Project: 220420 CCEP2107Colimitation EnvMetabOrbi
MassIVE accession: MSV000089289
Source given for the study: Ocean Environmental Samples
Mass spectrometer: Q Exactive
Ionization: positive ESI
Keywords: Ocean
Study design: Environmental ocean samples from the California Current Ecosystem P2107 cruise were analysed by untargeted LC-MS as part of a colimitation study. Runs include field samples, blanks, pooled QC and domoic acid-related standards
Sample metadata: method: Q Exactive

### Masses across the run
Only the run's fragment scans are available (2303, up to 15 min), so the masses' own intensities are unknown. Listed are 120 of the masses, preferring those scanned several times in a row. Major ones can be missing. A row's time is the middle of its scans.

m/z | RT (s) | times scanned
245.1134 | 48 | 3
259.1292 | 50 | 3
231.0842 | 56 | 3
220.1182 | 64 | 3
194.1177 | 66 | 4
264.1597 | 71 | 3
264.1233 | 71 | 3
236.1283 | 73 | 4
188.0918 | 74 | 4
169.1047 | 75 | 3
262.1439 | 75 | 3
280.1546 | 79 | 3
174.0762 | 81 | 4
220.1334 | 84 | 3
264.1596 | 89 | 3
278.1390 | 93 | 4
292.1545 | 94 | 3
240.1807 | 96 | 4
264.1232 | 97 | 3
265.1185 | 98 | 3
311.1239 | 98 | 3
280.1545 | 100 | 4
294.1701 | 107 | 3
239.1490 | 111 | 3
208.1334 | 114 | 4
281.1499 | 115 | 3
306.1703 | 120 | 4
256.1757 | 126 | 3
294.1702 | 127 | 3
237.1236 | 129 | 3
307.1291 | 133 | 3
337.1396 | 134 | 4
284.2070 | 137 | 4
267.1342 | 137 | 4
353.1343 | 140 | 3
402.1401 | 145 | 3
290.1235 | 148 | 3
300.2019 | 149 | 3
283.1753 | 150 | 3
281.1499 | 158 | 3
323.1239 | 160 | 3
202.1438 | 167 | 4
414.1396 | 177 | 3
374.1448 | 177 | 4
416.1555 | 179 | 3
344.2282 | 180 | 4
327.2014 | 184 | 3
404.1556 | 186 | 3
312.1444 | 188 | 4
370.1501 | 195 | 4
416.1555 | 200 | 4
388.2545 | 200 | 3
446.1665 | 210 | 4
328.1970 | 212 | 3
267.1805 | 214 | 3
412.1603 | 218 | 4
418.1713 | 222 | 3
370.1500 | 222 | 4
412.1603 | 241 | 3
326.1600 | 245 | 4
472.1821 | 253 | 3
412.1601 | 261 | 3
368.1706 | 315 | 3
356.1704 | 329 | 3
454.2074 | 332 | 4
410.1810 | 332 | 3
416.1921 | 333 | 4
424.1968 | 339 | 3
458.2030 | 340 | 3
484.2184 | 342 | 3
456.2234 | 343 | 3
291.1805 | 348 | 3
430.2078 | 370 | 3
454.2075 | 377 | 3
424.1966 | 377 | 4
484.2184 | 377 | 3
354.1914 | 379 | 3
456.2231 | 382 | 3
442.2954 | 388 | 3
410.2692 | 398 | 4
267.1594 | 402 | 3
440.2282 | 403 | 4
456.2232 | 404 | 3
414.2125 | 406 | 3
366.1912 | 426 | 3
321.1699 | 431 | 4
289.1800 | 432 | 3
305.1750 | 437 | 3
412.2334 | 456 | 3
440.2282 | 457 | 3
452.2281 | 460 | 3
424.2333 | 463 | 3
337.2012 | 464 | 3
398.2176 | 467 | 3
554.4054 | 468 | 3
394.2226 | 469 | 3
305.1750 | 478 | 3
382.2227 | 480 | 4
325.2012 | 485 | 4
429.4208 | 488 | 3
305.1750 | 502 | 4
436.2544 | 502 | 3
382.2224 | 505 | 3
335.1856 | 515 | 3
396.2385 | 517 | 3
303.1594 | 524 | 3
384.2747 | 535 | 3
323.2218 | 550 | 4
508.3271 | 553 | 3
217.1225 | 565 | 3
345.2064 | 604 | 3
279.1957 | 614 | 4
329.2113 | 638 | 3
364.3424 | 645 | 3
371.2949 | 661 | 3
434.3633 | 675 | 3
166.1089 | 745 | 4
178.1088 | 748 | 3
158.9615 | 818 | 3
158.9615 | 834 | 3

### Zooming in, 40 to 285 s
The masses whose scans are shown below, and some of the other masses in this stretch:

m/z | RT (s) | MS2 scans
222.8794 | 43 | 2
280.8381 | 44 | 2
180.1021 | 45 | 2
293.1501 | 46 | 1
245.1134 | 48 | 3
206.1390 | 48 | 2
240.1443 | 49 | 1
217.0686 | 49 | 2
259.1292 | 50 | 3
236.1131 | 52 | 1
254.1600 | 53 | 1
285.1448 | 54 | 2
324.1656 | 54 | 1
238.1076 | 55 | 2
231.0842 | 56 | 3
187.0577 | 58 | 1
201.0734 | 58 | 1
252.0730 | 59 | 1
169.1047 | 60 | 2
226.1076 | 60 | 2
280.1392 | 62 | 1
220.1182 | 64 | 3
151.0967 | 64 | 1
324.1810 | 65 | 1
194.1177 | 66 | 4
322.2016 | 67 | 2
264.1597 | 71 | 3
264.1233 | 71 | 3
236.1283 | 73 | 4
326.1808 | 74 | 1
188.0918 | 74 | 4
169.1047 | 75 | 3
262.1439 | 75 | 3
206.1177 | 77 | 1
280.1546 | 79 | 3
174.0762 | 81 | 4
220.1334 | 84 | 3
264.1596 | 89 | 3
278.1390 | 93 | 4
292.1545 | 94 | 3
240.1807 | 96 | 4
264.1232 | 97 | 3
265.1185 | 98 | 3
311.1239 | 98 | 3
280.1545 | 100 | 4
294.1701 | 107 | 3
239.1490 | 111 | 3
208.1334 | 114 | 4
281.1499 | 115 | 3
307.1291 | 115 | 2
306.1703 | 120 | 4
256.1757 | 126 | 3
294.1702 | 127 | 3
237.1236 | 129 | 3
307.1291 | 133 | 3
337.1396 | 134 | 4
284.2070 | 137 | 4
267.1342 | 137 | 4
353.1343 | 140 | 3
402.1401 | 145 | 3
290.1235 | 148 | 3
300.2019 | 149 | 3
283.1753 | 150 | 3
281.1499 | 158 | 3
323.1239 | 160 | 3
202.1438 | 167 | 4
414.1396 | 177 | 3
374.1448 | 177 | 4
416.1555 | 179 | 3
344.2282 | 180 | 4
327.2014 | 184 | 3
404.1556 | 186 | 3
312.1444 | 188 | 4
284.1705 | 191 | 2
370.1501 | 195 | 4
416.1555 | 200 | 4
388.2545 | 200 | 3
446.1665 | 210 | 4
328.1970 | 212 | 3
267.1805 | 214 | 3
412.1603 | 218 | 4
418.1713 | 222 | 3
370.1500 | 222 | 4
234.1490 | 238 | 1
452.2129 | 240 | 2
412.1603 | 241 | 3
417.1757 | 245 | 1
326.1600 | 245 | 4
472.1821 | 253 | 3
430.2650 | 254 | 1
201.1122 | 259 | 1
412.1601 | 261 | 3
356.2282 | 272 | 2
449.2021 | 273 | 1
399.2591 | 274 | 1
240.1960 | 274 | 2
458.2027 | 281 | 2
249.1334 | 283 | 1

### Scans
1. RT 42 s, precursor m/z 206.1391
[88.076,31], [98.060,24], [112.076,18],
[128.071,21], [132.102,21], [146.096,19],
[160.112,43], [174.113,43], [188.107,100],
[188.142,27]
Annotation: Ion formula C9H20NO4+; adduct and structure open. (p = 0.95).
Assigned peaks:
  174.113 C8H16NO3+ loss of CH4O
  132.102 C6H14NO2+ loss of C3H6O2
  128.071 C6H10NO2+
  112.076 C6H10NO+
  98.060 C5H8NO+
  88.076 C4H10NO+

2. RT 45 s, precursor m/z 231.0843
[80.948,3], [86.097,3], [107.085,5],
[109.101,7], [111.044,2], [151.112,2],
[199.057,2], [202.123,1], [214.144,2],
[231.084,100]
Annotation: Mass differences fit CH4O to 199.057. Small ions: 107.085 C8H11+.

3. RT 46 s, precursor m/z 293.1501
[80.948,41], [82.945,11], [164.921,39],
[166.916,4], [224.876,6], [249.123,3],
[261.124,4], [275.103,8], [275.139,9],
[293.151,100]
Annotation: Ion formula C15H21N2O4+; adduct and structure open. This scan alone may not settle the call.

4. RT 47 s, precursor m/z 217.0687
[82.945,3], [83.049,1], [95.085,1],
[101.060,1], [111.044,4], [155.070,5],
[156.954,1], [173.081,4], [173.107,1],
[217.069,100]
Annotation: Small ions: 101.060 C5H9O2+.

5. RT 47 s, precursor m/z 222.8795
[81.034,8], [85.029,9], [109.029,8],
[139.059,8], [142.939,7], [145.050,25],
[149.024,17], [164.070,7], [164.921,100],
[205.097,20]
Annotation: No annotation.

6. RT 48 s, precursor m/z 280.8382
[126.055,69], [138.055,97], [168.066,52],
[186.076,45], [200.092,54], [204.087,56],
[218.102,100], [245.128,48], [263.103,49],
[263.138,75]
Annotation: Likely inorganic or metal-containing ion. This scan alone may not settle the call. (p = 0.78)

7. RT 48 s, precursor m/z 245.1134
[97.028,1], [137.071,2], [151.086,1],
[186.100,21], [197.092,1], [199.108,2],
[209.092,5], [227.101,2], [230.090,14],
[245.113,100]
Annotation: [M+H]+ of C10H16N2O5, probably Palythine, COC1=C(NCC(=O)O)CC(O)(CO)CC1=N. (p = 0.78). Class: Carboxylic acids and derivatives.
Assigned peaks:
  245.113 C10H17N2O5+ (precursor)
  230.090 C9H14N2O5+•
  209.092 C10H13N2O3+ loss of 2 H2O
  199.108 C9H15N2O3+ loss of CH2O2
  197.092 C9H13N2O3+ loss of CH4O2
  151.086 C8H11N2O+ loss of C2H6O4
  137.071 C7H9N2O+
  97.028 C5H5O2+
Possible structures for C10H16N2O5 [M+H]+ (probability):
  0.78 Palythine, COC1=C(NCC(=O)O)CC(O)(CO)CC1=N
  0.22 not listed

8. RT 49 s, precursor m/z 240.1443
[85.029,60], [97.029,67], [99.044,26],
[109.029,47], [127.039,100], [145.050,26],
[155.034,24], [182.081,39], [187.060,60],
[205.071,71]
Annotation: Ion formula probably C9H22NO6+. This spectrum alone may not be enough to confirm it. (p = 0.80).
Assigned peaks:
  145.050 C6H9O4+
  127.039 C6H7O3+
  109.029 C6H5O2+
  99.044 C5H7O2+
  97.029 C5H5O2+
  85.029 C4H5O2+

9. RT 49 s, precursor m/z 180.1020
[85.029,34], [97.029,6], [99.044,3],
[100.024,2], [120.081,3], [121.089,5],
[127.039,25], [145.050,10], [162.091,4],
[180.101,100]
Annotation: Mass differences fit H2O to 162.091. Small ions: 120.081 C8H10N+, 99.044 C5H7O2+, 97.029 C5H5O2+, 85.029 C4H5O2+.

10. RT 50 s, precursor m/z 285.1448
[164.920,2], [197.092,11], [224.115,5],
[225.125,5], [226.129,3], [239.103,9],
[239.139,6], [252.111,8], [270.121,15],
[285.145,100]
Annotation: [M+H]+ of C13H20N2O5, probably Palythene, CC=CNC1=C(OC)C(=NCC(=O)O)CC(O)(CO)C1. (p = 0.74). Class: Carboxylic acids and derivatives.
Assigned peaks:
  285.145 C13H21N2O5+ (precursor)
  270.121 C12H18N2O5+•
  252.111 C12H16N2O4+•
  239.139 C12H19N2O3+ loss of CH2O2
  239.103 C11H15N2O4+ loss of C2H6O
  224.115 C11H16N2O3+•
  197.092 C9H13N2O3+ loss of C4H8O2
Possible structures for C13H20N2O5 [M+H]+ (probability):
  0.74 Palythene, CC=CNC1=C(OC)C(=NCC(=O)O)CC(O)(CO)C1
  0.26 not listed

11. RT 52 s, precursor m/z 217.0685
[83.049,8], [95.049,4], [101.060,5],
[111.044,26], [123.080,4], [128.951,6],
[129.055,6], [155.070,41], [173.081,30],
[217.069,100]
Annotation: Ion C7H14NaO6+, likely [M+Na]+ of C7H14O6; structure open.

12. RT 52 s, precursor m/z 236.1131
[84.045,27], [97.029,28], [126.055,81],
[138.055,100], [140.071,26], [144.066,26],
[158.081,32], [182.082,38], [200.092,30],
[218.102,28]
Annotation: Likely Methyl 2-acetamido-2-deoxy-glucopyranoside, COC1OC(CO)C(O)C(O)C1NC(C)=O or a close isomer (C9H17NO6, [M+H]+). (p = 0.76). Class: Organooxygen compounds.
Assigned peaks:
  218.102 C9H16NO5+ loss of H2O
  200.092 C9H14NO4+ loss of 2 H2O
  182.082 C9H12NO3+ loss of 3 H2O
  158.081 C7H12NO3+ loss of C2H6O3
  144.066 C6H10NO3+ loss of C3H8O3
  140.071 C7H10NO2+
  138.055 C7H8NO2+
  126.055 C6H8NO2+
  97.029 C5H5O2+
  84.045 C4H6NO+

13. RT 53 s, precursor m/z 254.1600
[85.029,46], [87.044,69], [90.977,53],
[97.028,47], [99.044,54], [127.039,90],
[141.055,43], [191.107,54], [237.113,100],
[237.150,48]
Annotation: No annotation.

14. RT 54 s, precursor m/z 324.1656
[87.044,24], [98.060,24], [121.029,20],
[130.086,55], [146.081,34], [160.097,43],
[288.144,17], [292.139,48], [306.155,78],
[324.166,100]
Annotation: Ion formula C13H26NO8+; adduct and structure open. This scan alone may not settle the call. (p = 0.97).
Assigned peaks:
  324.166 C13H26NO8+ (precursor)
  306.155 C13H24NO7+ loss of H2O
  292.139 C12H22NO7+ loss of CH4O
  288.144 C13H22NO6+ loss of 2 H2O
  160.097 C7H14NO3+
  146.081 C6H12NO3+
  130.086 C6H12NO2+
  121.029 C7H5O2+
  98.060 C5H8NO+
  87.044 C4H7O2+

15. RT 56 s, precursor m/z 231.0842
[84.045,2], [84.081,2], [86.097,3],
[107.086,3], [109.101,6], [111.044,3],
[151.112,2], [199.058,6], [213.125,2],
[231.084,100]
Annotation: Mass differences fit CH4O to 199.058. Small ions: 107.086 C8H11+, 84.081 C5H10N+, 84.045 C4H6NO+. Possible markers: 84.081 (lysine or pipecolate immonium), 84.045 (glutamate or glutamine fragment).

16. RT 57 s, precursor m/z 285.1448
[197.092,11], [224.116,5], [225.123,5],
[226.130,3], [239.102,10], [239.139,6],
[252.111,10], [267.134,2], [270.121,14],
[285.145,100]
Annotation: [M+H]+ of C13H20N2O5, probably Palythene, CC=CNC1=C(OC)C(=NCC(=O)O)CC(O)(CO)C1. (p = 0.74). Class: Carboxylic acids and derivatives.
Assigned peaks:
  285.145 C13H21N2O5+ (precursor)
  270.121 C12H18N2O5+•
  267.134 C13H19N2O4+ loss of H2O
  252.111 C12H16N2O4+•
  239.139 C12H19N2O3+ loss of CH2O2
  239.102 C11H15N2O4+ loss of C2H6O
  225.123 C11H17N2O3+ loss of C2H4O2
  224.116 C11H16N2O3+•
  197.092 C9H13N2O3+ loss of C4H8O2
Possible structures for C13H20N2O5 [M+H]+ (probability):
  0.74 Palythene, CC=CNC1=C(OC)C(=NCC(=O)O)CC(O)(CO)C1
  0.26 not listed

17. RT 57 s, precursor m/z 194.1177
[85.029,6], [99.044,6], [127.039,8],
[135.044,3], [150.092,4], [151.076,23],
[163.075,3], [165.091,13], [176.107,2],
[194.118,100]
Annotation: Ion C11H16NO2+, likely [M+H]+ of C11H15NO2; structure open. (p = 0.85). Class: Tetrahydroisoquinolines.
Assigned peaks:
  194.118 C11H16NO2+ (precursor)
  176.107 C11H14NO+ loss of H2O
  165.091 C10H13O2+ loss of CH3N
  163.075 C10H11O2+ loss of CH5N
  151.076 C9H11O2+ loss of C2H5N
  150.092 C9H12NO+ loss of C2H4O
  135.044 C8H7O2+ loss of C3H9N
  99.044 C5H7O2+ loss of C6H9N
  85.029 C4H5O2+

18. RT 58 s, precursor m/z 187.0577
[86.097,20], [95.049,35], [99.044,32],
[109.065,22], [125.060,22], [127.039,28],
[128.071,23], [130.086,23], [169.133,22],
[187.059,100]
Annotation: Not annotated.

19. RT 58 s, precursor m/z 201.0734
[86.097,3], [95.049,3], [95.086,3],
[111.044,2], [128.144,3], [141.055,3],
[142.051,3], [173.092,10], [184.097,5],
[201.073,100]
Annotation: Unassigned.

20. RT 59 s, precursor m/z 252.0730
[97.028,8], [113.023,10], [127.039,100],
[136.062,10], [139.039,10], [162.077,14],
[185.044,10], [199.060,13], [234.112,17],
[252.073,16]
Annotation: Tentatively 2-(9H-purin-6-ylamino)butanedioic acid, O=C(O)CC(Nc1ncnc2[nH]cnc12)C(=O)O (C9H9N5O4, [M+H]+). (p = 0.53).
Assigned peaks:
  252.073 C9H10N5O4+ (precursor)
  162.077 C7H8N5+ loss of C2H2O4
  136.062 C5H6N5+
  127.039 C6H7O3+
  113.023 C5H5O3+
  97.028 C5H5O2+
Possible structures for C9H9N5O4 [M+H]+ (probability):
  0.53 2-(9H-purin-6-ylamino)butanedioic acid, O=C(O)CC(Nc1ncnc2[nH]cnc12)C(=O)O
  0.47 not listed

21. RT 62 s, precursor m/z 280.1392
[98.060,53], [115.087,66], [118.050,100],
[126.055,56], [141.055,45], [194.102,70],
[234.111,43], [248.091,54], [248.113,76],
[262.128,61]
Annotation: Ion C11H22NO7+, likely [M+H]+ of C11H21NO7; structure open. (p = 0.86).
Assigned peaks:
  248.113 C10H18NO6+ loss of CH4O
  194.102 C7H16NO5+ loss of C4H6O2
  141.055 C7H9O3+
  126.055 C6H8NO2+
  118.050 C4H8NO3+
  98.060 C5H8NO+

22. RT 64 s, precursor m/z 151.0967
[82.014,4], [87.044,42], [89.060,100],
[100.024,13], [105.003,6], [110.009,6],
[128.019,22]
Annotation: [M+H]+ of C6H14O4, probably Triethylene glycol, OCCOCCOCCO. (p = 0.79). Class: Organooxygen compounds.
Assigned peaks:
  89.060 C4H9O2+ loss of C2H6O2
  87.044 C4H7O2+
Possible structures for C6H14O4 [M+H]+ (probability):
  0.79 Triethylene glycol, OCCOCCOCCO
  0.21 not listed

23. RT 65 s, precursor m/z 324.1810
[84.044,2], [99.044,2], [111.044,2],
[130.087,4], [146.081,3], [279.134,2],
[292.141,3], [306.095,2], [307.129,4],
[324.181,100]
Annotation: Ion formula probably C17H26NO5+. Another ion of the same compound would help confirm this. (p = 0.87).
Assigned peaks:
  324.181 C17H26NO5+ (precursor)
  146.081 C6H12NO3+
  130.087 C6H12NO2+
  111.044 C6H7O2+
  99.044 C5H7O2+
  84.044 C4H6NO+

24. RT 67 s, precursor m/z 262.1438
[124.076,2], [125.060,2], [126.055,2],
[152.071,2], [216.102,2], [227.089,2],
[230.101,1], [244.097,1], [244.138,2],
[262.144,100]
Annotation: Ion C15H20NO3+, likely [M+H]+ of C15H19NO3; structure open. (p = 0.77).
Assigned peaks:
  262.144 C15H20NO3+ (precursor)
  216.102 C13H14NO2+ loss of C2H6O
  152.071 C8H10NO2+
  126.055 C6H8NO2+
  125.060 C7H9O2+
  124.076 C7H10NO+

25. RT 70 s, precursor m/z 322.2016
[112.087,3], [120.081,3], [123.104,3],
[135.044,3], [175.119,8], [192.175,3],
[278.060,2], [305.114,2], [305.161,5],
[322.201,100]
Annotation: Ion formula probably C18H28NO4+. This scan alone may not settle the call.

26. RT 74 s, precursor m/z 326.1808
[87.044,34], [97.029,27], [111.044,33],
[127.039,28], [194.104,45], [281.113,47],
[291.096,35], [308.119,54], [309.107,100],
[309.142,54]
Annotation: Small ions: 111.044 C6H7O2+, 97.029 C5H5O2+, 87.044 C4H7O2+.

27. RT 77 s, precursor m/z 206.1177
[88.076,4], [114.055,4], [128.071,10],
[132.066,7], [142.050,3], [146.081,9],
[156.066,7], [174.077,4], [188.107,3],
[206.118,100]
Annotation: Ion formula probably C12H16NO2+. (p = 0.75).
Assigned peaks:
  206.118 C12H16NO2+ (precursor)
  188.107 C12H14NO+ loss of H2O
  128.071 C6H10NO2+ loss of C6H6
  114.055 C5H8NO2+ loss of C7H8
  88.076 C4H10NO+

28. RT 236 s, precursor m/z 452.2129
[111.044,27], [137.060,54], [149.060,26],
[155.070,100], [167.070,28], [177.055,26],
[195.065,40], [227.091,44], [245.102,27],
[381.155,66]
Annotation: Ion C19H34NO11+, likely [M+NH4]+ of C19H30O11; structure open. (p = 1.00).
Assigned peaks:
  381.155 C19H25O8+
  245.102 C11H17O6+
  227.091 C11H15O5+
  195.065 C10H11O4+
  177.055 C10H9O3+
  167.070 C9H11O3+
  155.070 C8H11O3+
  149.060 C9H9O2+
  137.060 C8H9O2+
  111.044 C6H7O2+

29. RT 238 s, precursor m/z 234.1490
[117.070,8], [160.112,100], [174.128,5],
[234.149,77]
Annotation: Ion formula C14H20NO2+; adduct and structure open. (p = 1.00).
Assigned peaks:
  234.149 C14H20NO2+ (precursor)
  174.128 C12H16N+ loss of C2H4O2
  160.112 C11H14N+ loss of C3H6O2
  117.070 C9H9+

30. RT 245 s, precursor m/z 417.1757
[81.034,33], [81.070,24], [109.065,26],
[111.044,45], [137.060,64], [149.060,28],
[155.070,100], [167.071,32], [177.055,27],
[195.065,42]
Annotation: Ion C19H29O10+, likely [M+H]+ of C19H28O10; structure open. (p = 0.92).
Assigned peaks:
  195.065 C10H11O4+
  177.055 C10H9O3+
  167.071 C9H11O3+
  155.070 C8H11O3+
  149.060 C9H9O2+
  137.060 C8H9O2+
  111.044 C6H7O2+
  109.065 C7H9O+
  81.070 C6H9+
  81.034 C5H5O+

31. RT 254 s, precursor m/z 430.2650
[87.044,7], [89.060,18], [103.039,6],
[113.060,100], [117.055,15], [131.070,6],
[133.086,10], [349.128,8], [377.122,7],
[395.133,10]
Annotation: Ion C18H40NO10+, likely [M+NH4]+ of C18H36O10; structure open. (p = 0.90).
Assigned peaks:
  133.086 C6H13O3+
  131.070 C6H11O3+
  117.055 C5H9O3+
  113.060 C6H9O2+
  103.039 C4H7O3+
  89.060 C4H9O2+
  87.044 C4H7O2+

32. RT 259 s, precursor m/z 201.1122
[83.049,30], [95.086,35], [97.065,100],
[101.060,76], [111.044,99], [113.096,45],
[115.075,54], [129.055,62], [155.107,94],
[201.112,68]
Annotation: Ion formula C10H17O4+; adduct and structure open. Possibly formed in the source. (p = 0.99).
Assigned peaks:
  201.112 C10H17O4+ (precursor)
  155.107 C9H15O2+ loss of CH2O2
  129.055 C6H9O3+ loss of C4H8O
  115.075 C6H11O2+ loss of C4H6O2
  113.096 C7H13O+ loss of C3H4O3
  111.044 C6H7O2+ loss of C4H10O2
  101.060 C5H9O2+
  97.065 C6H9O+
  95.086 C7H11+
  83.049 C5H7O+

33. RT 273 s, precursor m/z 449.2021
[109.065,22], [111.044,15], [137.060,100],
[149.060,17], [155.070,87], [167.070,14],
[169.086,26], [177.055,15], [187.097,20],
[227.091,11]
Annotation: Ion C20H33O11+, likely [M+H]+ of C20H32O11; structure open. (p = 0.75).
Assigned peaks:
  227.091 C11H15O5+
  187.097 C9H15O4+
  177.055 C10H9O3+
  169.086 C9H13O3+
  167.070 C9H11O3+
  155.070 C8H11O3+
  149.060 C9H9O2+
  137.060 C8H9O2+
  111.044 C6H7O2+
  109.065 C7H9O+

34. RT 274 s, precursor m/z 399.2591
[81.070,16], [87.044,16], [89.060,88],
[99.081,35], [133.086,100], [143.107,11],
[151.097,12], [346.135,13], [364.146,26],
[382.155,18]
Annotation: Ion C18H39O9+, likely [M+H]+ of C18H38O9; structure open. (p = 0.93).
Assigned peaks:
  151.097 C6H15O4+
  143.107 C8H15O2+
  133.086 C6H13O3+
  99.081 C6H11O+
  89.060 C4H9O2+
  87.044 C4H7O2+
  81.070 C6H9+

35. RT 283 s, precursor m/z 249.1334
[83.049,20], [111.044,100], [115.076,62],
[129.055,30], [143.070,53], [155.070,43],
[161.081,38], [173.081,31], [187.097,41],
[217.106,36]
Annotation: Ion C11H21O6+, likely [M+H]+ of C11H20O6; structure open. (p = 0.99).
Assigned peaks:
  217.106 C10H17O5+ loss of CH4O
  187.097 C9H15O4+ loss of C2H6O2
  173.081 C8H13O4+ loss of C3H8O2
  161.081 C7H13O4+ loss of C4H8O2
  155.070 C8H11O3+
  143.070 C7H11O3+
  129.055 C6H9O3+
  115.076 C6H11O2+
  111.044 C6H7O2+
  83.049 C5H7O+
Possible structures for C11H20O6 [M+H]+ (probability):
  0.13 6-O-[2-(2-hydroxyethoxy)ethyl] 1-O-methyl hexanedioate, COC(=O)CCCCC(=O)OCCOCCO (in silico)
  0.04 O=C(O)CCCCCC(=O)OCCOCCO (in silico)
  0.83 not listed

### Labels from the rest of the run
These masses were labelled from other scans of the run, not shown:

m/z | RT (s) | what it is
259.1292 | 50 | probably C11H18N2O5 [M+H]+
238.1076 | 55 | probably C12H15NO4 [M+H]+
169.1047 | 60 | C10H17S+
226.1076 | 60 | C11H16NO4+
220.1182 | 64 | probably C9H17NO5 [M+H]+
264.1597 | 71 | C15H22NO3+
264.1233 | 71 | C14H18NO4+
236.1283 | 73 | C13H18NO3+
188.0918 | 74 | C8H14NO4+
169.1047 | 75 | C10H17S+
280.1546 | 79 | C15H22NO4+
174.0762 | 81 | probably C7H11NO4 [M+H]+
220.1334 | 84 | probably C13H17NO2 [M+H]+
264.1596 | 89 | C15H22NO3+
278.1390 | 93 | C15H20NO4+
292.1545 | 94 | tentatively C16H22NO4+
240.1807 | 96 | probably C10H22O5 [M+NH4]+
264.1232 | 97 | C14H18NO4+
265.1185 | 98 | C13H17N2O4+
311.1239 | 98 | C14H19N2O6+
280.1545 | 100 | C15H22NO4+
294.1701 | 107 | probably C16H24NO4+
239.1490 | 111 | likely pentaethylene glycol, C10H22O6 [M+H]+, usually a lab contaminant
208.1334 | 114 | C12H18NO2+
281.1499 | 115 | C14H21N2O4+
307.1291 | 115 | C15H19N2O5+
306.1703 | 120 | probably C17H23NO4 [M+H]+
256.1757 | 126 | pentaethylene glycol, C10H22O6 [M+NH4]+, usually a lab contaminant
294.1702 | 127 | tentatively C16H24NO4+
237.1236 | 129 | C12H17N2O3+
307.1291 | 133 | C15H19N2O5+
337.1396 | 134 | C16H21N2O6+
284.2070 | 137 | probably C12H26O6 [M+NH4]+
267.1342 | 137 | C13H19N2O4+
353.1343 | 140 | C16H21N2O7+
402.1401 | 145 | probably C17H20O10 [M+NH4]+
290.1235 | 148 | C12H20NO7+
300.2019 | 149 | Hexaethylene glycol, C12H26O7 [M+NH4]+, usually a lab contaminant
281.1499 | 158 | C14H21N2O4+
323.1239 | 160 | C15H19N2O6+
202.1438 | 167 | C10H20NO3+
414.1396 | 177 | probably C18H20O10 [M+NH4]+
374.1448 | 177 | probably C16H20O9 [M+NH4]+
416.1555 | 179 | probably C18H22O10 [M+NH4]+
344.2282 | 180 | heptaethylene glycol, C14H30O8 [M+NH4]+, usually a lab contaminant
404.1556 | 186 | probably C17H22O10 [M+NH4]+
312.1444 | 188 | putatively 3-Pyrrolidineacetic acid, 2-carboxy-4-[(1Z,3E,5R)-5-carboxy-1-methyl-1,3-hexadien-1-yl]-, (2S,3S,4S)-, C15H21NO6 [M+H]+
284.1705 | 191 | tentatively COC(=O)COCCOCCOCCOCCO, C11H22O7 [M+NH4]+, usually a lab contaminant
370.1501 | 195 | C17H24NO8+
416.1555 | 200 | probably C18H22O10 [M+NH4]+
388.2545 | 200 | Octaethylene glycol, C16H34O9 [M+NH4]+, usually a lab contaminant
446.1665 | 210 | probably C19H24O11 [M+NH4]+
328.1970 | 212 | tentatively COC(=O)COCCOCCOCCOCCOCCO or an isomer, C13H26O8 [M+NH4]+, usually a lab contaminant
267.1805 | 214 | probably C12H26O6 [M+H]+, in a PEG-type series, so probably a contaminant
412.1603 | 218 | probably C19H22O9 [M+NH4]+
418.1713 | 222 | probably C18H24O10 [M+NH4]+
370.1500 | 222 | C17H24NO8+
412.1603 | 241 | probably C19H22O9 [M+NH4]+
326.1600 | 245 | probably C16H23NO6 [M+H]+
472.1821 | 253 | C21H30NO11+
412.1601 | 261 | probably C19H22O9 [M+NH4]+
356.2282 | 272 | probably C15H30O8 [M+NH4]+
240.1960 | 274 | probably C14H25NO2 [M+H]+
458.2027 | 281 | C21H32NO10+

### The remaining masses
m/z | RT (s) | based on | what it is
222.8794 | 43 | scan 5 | unlabelled
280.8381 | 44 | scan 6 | probably an inorganic or metal-containing ion
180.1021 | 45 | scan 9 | unlabelled
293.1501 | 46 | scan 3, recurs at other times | probably C15H21N2O4+ (perhaps background, or a peak's tail)
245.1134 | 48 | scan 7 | likely Palythine, C10H16N2O5 [M+H]+
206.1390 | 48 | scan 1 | C9H20NO4+
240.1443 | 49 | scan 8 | tentatively C9H22NO6+
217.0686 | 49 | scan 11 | probably C7H14O6 [M+Na]+
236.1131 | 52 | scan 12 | likely Methyl 2-acetamido-2-deoxy-glucopyranoside or an isomer, C9H17NO6 [M+H]+
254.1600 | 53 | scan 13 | unlabelled
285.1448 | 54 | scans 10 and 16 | likely Palythene, C13H20N2O5 [M+H]+
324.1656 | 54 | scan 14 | probably C13H26NO8+
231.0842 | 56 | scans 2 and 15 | unlabelled
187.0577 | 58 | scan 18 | unlabelled
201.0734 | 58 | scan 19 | unlabelled
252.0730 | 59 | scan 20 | tentatively 2-(9H-purin-6-ylamino)butanedioic acid, C9H9N5O4 [M+H]+
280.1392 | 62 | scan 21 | probably C11H21NO7 [M+H]+
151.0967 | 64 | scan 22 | likely Triethylene glycol, C6H14O4 [M+H]+, usually a lab contaminant
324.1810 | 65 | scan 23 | tentatively C17H26NO5+
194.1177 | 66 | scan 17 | probably C11H15NO2 [M+H]+
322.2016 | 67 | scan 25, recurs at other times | tentatively C18H28NO4+ (perhaps background, or a peak's tail)
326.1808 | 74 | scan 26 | unlabelled
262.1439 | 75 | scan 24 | probably C15H19NO3 [M+H]+
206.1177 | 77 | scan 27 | tentatively C12H16NO2+
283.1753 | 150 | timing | probably [M+H]+ of the molecule that gives 300.2019 (Hexaethylene glycol), usually a lab contaminant
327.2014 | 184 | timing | probably [M+H]+ of the molecule that gives 344.2282 (heptaethylene glycol), usually a lab contaminant
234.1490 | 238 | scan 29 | C14H20NO2+
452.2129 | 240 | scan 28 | probably C19H30O11 [M+NH4]+
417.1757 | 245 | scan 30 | probably C19H28O10 [M+H]+
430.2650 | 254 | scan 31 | probably C18H36O10 [M+NH4]+
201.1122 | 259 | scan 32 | C10H17O4+
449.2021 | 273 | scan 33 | probably C20H32O11 [M+H]+
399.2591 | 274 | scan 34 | probably C18H38O9 [M+H]+, in a PEG-type series, so probably a contaminant
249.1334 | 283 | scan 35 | probably C11H20O6 [M+H]+

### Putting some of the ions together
- At 149 s, 2 masses probably come from one molecule, Hexaethylene glycol (C12H26O7), usually a lab contaminant: 300.2019 [M+NH4]+ and 283.1753 [M+H]+.
- At 180 s, 2 masses probably come from one molecule, heptaethylene glycol (C14H30O8), usually a lab contaminant: 344.2282 [M+NH4]+ and 327.2014 [M+H]+.